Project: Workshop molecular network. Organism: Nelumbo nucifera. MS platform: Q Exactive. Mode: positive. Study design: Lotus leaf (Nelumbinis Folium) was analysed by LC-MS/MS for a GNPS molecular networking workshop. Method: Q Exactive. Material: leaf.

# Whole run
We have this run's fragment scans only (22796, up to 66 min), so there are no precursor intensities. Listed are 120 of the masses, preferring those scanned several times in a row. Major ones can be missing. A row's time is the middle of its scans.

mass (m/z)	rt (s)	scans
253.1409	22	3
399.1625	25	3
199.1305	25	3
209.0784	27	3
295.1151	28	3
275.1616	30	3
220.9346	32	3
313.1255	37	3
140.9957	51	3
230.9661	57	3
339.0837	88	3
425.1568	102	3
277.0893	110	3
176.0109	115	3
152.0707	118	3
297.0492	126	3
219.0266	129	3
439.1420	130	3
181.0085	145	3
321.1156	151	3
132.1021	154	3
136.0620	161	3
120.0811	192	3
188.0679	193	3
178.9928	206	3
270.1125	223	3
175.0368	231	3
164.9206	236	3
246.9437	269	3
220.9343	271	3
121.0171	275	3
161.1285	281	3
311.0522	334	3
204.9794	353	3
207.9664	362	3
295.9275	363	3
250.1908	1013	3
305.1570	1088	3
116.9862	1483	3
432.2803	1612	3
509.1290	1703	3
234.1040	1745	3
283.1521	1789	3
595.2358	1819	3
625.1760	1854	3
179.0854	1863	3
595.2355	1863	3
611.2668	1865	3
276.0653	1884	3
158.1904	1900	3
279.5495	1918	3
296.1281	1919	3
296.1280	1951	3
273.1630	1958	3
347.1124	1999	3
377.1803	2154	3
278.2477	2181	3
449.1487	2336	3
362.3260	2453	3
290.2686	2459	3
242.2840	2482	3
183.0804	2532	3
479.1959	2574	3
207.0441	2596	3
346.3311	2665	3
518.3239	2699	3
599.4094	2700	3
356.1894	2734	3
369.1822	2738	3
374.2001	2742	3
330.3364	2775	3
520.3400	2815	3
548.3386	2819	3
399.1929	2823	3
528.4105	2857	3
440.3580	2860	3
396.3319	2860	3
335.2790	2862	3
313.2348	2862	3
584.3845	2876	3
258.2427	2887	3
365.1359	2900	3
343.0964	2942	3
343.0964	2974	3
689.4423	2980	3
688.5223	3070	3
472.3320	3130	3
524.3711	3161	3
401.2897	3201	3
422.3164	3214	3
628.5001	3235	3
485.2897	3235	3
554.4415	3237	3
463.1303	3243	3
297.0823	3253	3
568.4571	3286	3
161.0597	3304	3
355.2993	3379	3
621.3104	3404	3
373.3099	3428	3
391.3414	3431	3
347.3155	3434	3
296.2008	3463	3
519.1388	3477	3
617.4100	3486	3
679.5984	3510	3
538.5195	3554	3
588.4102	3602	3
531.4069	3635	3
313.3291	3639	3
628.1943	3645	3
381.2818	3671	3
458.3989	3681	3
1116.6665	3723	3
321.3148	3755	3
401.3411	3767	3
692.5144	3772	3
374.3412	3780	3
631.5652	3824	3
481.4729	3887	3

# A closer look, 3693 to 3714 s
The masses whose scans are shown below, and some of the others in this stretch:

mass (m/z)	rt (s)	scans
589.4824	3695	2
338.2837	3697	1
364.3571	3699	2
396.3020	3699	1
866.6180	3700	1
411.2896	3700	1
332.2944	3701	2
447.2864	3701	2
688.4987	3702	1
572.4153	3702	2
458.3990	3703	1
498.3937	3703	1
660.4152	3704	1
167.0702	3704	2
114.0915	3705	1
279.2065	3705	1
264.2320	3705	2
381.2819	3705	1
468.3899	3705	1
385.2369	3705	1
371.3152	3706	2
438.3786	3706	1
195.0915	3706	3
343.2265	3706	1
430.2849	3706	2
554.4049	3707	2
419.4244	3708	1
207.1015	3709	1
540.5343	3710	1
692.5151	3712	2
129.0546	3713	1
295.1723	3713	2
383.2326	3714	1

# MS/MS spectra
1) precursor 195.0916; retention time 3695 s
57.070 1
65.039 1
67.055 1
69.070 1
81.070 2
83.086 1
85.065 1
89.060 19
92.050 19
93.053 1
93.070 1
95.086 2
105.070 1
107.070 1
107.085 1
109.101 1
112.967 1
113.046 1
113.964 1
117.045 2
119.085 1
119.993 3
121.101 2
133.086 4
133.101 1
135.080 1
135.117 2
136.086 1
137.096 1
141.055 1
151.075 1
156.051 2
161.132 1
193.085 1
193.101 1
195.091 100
Ion formula probably C13H11N2+. May be an in-source fragment.

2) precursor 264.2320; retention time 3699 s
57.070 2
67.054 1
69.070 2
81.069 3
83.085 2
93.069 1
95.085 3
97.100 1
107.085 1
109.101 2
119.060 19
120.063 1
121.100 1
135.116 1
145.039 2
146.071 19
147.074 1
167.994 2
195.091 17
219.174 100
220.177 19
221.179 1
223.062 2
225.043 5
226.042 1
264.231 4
Ion formula probably C17H30NO+. Likely class: Benzene and substituted derivatives.
Assigned peaks:
  264.231: C17H30NO+ (precursor)
  219.174: C15H23O+

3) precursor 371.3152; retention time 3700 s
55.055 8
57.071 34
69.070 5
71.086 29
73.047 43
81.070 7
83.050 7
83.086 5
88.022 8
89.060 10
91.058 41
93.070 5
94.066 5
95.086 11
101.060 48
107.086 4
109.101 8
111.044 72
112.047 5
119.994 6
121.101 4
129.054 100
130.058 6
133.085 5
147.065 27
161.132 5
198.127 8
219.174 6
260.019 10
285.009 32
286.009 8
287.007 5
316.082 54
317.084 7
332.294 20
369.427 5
Ion formula C22H43O4+; adduct and structure open.
Assigned peaks:
  161.132: C12H17+
  147.065: C6H11O4+
  129.054: C6H9O3+
  121.101: C9H13+
  111.044: C6H7O2+
  109.101: C8H13+
  107.086: C8H11+
  101.060: C5H9O2+
  95.086: C7H11+
  93.070: C7H9+
  83.086: C6H11+
  83.050: C5H7O+
  81.070: C6H9+
  71.086: C5H11+
  69.070: C5H9+
  57.071: C4H9+
  55.055: C4H7+

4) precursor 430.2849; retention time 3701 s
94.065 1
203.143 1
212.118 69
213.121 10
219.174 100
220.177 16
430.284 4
Ion formula probably C28H36N3O+.
Assigned peaks:
  430.284: C28H36N3O+ (precursor)
  219.174: C15H23O+
  212.118: C13H14N3+
Possible structures for C28H35N3O [M+H]+ (probability):
  CC(C)(C)c1cc(CNC(=Nc2ccccc2)Nc2ccccc2)cc(C(C)(C)C)c1O (in silico): 13%
  something else: 87%

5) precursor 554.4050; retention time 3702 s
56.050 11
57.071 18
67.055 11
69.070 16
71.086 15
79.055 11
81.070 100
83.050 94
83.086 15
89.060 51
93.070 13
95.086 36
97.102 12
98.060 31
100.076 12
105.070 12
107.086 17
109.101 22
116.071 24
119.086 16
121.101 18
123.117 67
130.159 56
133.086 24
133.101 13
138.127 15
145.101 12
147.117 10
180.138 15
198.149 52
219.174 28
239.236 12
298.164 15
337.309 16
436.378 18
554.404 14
Ion C31H56NO7+, likely [M+H]+ of C31H55NO7; structure open.
Assigned peaks:
  554.404: C31H56NO7+ (precursor)
  436.378: C27H50NO3+
  239.236: C16H31O+
  219.174: C15H23O+
  198.149: C11H20NO2+
  180.138: C11H18NO+
  147.117: C11H15+
  145.101: C11H13+
  138.127: C9H16N+
  133.101: C10H13+
  130.159: C8H20N+
  123.117: C9H15+
  121.101: C9H13+
  119.086: C9H11+
  116.071: C5H10NO2+
  109.101: C8H13+
  107.086: C8H11+
  105.070: C8H9+
  100.076: C5H10NO+
  98.060: C5H8NO+
  97.102: C7H13+
  95.086: C7H11+
  93.070: C7H9+
  83.086: C6H11+
  83.050: C5H7O+
  81.070: C6H9+
  79.055: C6H7+
  71.086: C5H11+
  69.070: C5H9+
  67.055: C5H7+
  57.071: C4H9+
  56.050: C3H6N+

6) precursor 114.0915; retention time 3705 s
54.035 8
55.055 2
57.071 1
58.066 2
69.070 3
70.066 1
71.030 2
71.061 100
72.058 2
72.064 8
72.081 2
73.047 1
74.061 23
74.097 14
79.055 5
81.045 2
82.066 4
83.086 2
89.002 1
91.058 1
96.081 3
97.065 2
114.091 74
Ion C6H12NO+, likely [M+H]+ of C6H11NO; structure open.

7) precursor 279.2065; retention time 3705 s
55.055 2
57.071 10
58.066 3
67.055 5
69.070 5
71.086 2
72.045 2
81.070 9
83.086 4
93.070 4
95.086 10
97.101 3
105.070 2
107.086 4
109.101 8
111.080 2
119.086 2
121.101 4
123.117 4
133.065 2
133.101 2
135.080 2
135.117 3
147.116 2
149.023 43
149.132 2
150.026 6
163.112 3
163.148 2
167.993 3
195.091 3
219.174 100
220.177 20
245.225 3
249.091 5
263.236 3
Ion formula probably C16H27N2O2+.
Assigned peaks:
  219.174: C15H23O+
  109.101: C8H13+
  95.086: C7H11+
  93.070: C7H9+
  81.070: C6H9+
  69.070: C5H9+
  67.055: C5H7+
  57.071: C4H9+
Possible structures for C16H26N2O2 [M+H]+ (probability):
  (3,5-ditert-butyl-4-hydroxyphenyl)methylurea, CC(C)(C)c1cc(CNC(N)=O)cc(C(C)(C)C)c1O: 13%
  CN(Cc1cc(C(C)(C)C)c(O)c(C(C)(C)C)c1)N=O (in silico): 9%
  something else: 78%

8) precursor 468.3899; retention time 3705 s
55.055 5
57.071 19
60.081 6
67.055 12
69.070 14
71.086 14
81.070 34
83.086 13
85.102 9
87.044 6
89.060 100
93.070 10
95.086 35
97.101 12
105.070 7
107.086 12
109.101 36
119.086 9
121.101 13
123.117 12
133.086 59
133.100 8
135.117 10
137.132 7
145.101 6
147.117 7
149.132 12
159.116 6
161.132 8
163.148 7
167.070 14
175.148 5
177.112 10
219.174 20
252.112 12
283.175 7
Ion formula probably C24H54NO7+. This spectrum alone may not be enough to confirm it.
Assigned peaks:
  283.175: C12H27O7+
  219.174: C15H23O+
  175.148: C13H19+
  167.070: C9H11O3+
  163.148: C12H19+
  161.132: C12H17+
  159.116: C12H15+
  149.132: C11H17+
  147.117: C11H15+
  145.101: C11H13+
  137.132: C10H17+
  135.117: C10H15+
  133.100: C10H13+
  123.117: C9H15+
  121.101: C9H13+
  119.086: C9H11+
  109.101: C8H13+
  107.086: C8H11+
  105.070: C8H9+
  97.101: C7H13+
  95.086: C7H11+
  93.070: C7H9+
  87.044: C4H7O2+
  85.102: C6H13+
  83.086: C6H11+
  81.070: C6H9+
  71.086: C5H11+
  69.070: C5H9+
  67.055: C5H7+
  57.071: C4H9+
  55.055: C4H7+

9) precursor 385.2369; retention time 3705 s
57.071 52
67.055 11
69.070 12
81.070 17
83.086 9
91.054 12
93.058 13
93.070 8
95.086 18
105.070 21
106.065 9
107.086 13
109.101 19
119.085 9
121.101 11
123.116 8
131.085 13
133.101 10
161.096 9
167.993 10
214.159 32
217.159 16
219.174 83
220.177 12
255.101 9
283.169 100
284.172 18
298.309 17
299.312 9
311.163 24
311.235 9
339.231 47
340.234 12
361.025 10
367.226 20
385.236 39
Ion formula C24H33O4+; adduct and structure open.
Assigned peaks:
  385.236: C24H33O4+ (precursor)
  283.169: C19H23O2+
  219.174: C15H23O+
  217.159: C15H21O+
  161.096: C11H13O+
  133.101: C10H13+
  131.085: C10H11+
  123.116: C9H15+
  121.101: C9H13+
  119.085: C9H11+
  109.101: C8H13+
  107.086: C8H11+
  105.070: C8H9+
  95.086: C7H11+
  93.070: C7H9+
  91.054: C7H7+
  83.086: C6H11+
  81.070: C6H9+
  69.070: C5H9+
  67.055: C5H7+
  57.071: C4H9+

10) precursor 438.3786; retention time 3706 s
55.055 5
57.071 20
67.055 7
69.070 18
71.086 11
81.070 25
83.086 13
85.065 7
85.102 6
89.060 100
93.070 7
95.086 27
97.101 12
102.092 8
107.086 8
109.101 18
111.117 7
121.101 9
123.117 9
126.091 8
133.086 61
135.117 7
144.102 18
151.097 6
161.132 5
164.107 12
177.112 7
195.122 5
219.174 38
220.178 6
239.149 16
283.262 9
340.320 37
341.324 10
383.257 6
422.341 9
Ion formula probably C23H52NO6+.
Assigned peaks:
  340.320: C21H42NO2+
  239.149: C10H23O6+
  219.174: C15H23O+
  195.122: C8H19O5+
  164.107: C10H14NO+
  161.132: C12H17+
  151.097: C6H15O4+
  135.117: C10H15+
  123.117: C9H15+
  121.101: C9H13+
  111.117: C8H15+
  109.101: C8H13+
  107.086: C8H11+
  97.101: C7H13+
  95.086: C7H11+
  93.070: C7H9+
  85.102: C6H13+
  85.065: C5H9O+
  83.086: C6H11+
  81.070: C6H9+
  71.086: C5H11+
  69.070: C5H9+
  67.055: C5H7+
  57.071: C4H9+
  55.055: C4H7+

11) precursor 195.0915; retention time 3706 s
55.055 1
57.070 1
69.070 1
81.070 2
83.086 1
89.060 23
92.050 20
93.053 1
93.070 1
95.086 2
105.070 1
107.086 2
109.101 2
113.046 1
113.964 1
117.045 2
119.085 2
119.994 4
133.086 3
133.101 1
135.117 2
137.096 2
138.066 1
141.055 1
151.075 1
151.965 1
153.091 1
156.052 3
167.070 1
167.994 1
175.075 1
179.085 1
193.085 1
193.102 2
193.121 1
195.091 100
Ion formula probably C13H11N2+.

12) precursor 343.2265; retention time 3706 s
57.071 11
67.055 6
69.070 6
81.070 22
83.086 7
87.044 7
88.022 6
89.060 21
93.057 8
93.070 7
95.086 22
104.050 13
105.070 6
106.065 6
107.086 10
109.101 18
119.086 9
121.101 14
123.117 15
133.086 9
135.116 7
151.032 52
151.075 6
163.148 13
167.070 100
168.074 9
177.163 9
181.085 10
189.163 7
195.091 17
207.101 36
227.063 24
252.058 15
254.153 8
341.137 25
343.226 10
Ion formula C22H31O3+; adduct and structure open.
Assigned peaks:
  343.226: C22H31O3+ (precursor)
  207.101: C12H15O3+
  189.163: C14H21+
  181.085: C10H13O3+
  177.163: C13H21+
  167.070: C9H11O3+
  163.148: C12H19+
  151.075: C9H11O2+
  135.116: C10H15+
  123.117: C9H15+
  121.101: C9H13+
  119.086: C9H11+
  109.101: C8H13+
  107.086: C8H11+
  105.070: C8H9+
  95.086: C7H11+
  93.070: C7H9+
  87.044: C4H7O2+
  83.086: C6H11+
  81.070: C6H9+
  69.070: C5H9+
  67.055: C5H7+
  57.071: C4H9+

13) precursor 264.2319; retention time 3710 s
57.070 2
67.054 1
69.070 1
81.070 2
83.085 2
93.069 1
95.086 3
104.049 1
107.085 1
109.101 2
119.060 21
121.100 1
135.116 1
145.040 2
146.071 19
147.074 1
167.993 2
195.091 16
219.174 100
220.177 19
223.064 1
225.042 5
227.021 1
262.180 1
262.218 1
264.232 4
Ion formula probably C17H30NO+.
Assigned peaks:
  264.232: C17H30NO+ (precursor)
  219.174: C15H23O+

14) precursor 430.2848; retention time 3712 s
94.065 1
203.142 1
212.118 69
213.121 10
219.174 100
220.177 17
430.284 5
Ion formula probably C28H36N3O+.
Assigned peaks:
  430.284: C28H36N3O+ (precursor)
  219.174: C15H23O+
  212.118: C13H14N3+
Possible structures for C28H35N3O [M+H]+ (probability):
  CC(C)(C)c1cc(CNC(=Nc2ccccc2)Nc2ccccc2)cc(C(C)(C)C)c1O (in silico): 13%
  something else: 87%

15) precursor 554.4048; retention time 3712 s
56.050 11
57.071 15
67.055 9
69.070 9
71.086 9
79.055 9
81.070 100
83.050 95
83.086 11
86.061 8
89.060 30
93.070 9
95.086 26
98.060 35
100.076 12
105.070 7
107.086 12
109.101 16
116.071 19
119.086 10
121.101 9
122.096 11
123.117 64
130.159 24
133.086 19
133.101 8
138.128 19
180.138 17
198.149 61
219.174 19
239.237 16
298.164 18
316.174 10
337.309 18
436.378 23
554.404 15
Ion C31H56NO7+, likely [M+H]+ of C31H55NO7; structure open.
Assigned peaks:
  554.404: C31H56NO7+ (precursor)
  436.378: C27H50NO3+
  298.164: C15H24NO5+
  239.237: C16H31O+
  219.174: C15H23O+
  198.149: C11H20NO2+
  180.138: C11H18NO+
  138.128: C9H16N+
  133.101: C10H13+
  130.159: C8H20N+
  123.117: C9H15+
  122.096: C8H12N+
  121.101: C9H13+
  119.086: C9H11+
  116.071: C5H10NO2+
  109.101: C8H13+
  107.086: C8H11+
  105.070: C8H9+
  100.076: C5H10NO+
  98.060: C5H8NO+
  95.086: C7H11+
  93.070: C7H9+
  86.061: C4H8NO+
  83.086: C6H11+
  83.050: C5H7O+
  81.070: C6H9+
  79.055: C6H7+
  71.086: C5H11+
  69.070: C5H9+
  67.055: C5H7+
  57.071: C4H9+
  56.050: C3H6N+

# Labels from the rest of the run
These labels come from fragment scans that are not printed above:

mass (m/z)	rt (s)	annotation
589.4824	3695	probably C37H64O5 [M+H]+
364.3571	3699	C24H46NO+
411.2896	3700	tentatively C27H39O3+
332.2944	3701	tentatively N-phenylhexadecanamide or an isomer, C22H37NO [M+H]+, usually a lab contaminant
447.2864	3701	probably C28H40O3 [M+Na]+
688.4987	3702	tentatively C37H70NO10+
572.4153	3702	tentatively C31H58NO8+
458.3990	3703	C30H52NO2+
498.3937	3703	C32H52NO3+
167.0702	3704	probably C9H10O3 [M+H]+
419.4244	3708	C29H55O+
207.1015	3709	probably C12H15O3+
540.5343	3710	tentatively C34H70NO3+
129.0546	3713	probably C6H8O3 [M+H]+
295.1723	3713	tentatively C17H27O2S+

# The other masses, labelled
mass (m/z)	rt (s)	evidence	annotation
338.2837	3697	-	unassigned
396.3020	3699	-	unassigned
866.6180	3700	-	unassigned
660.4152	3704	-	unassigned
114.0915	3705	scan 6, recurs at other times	probably C6H11NO [M+H]+ (perhaps background, or a peak's tail)
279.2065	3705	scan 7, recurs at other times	tentatively C16H27N2O2+ (perhaps background, or a peak's tail)
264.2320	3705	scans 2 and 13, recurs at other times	tentatively C17H30NO+ (perhaps background, or a peak's tail)
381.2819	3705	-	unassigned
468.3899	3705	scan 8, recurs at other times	tentatively C24H54NO7+ (perhaps background, or a peak's tail)
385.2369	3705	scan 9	C24H33O4+
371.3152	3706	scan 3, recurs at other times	C22H43O4+ (perhaps background, or a peak's tail)
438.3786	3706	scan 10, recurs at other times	tentatively C23H52NO6+ (perhaps background, or a peak's tail)
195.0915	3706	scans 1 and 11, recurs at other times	tentatively C13H11N2+ (perhaps background, or a peak's tail)
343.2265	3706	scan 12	C22H31O3+
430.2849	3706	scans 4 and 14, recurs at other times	tentatively C28H36N3O+ (perhaps background, or a peak's tail)
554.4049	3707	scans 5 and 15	probably C31H55NO7 [M+H]+
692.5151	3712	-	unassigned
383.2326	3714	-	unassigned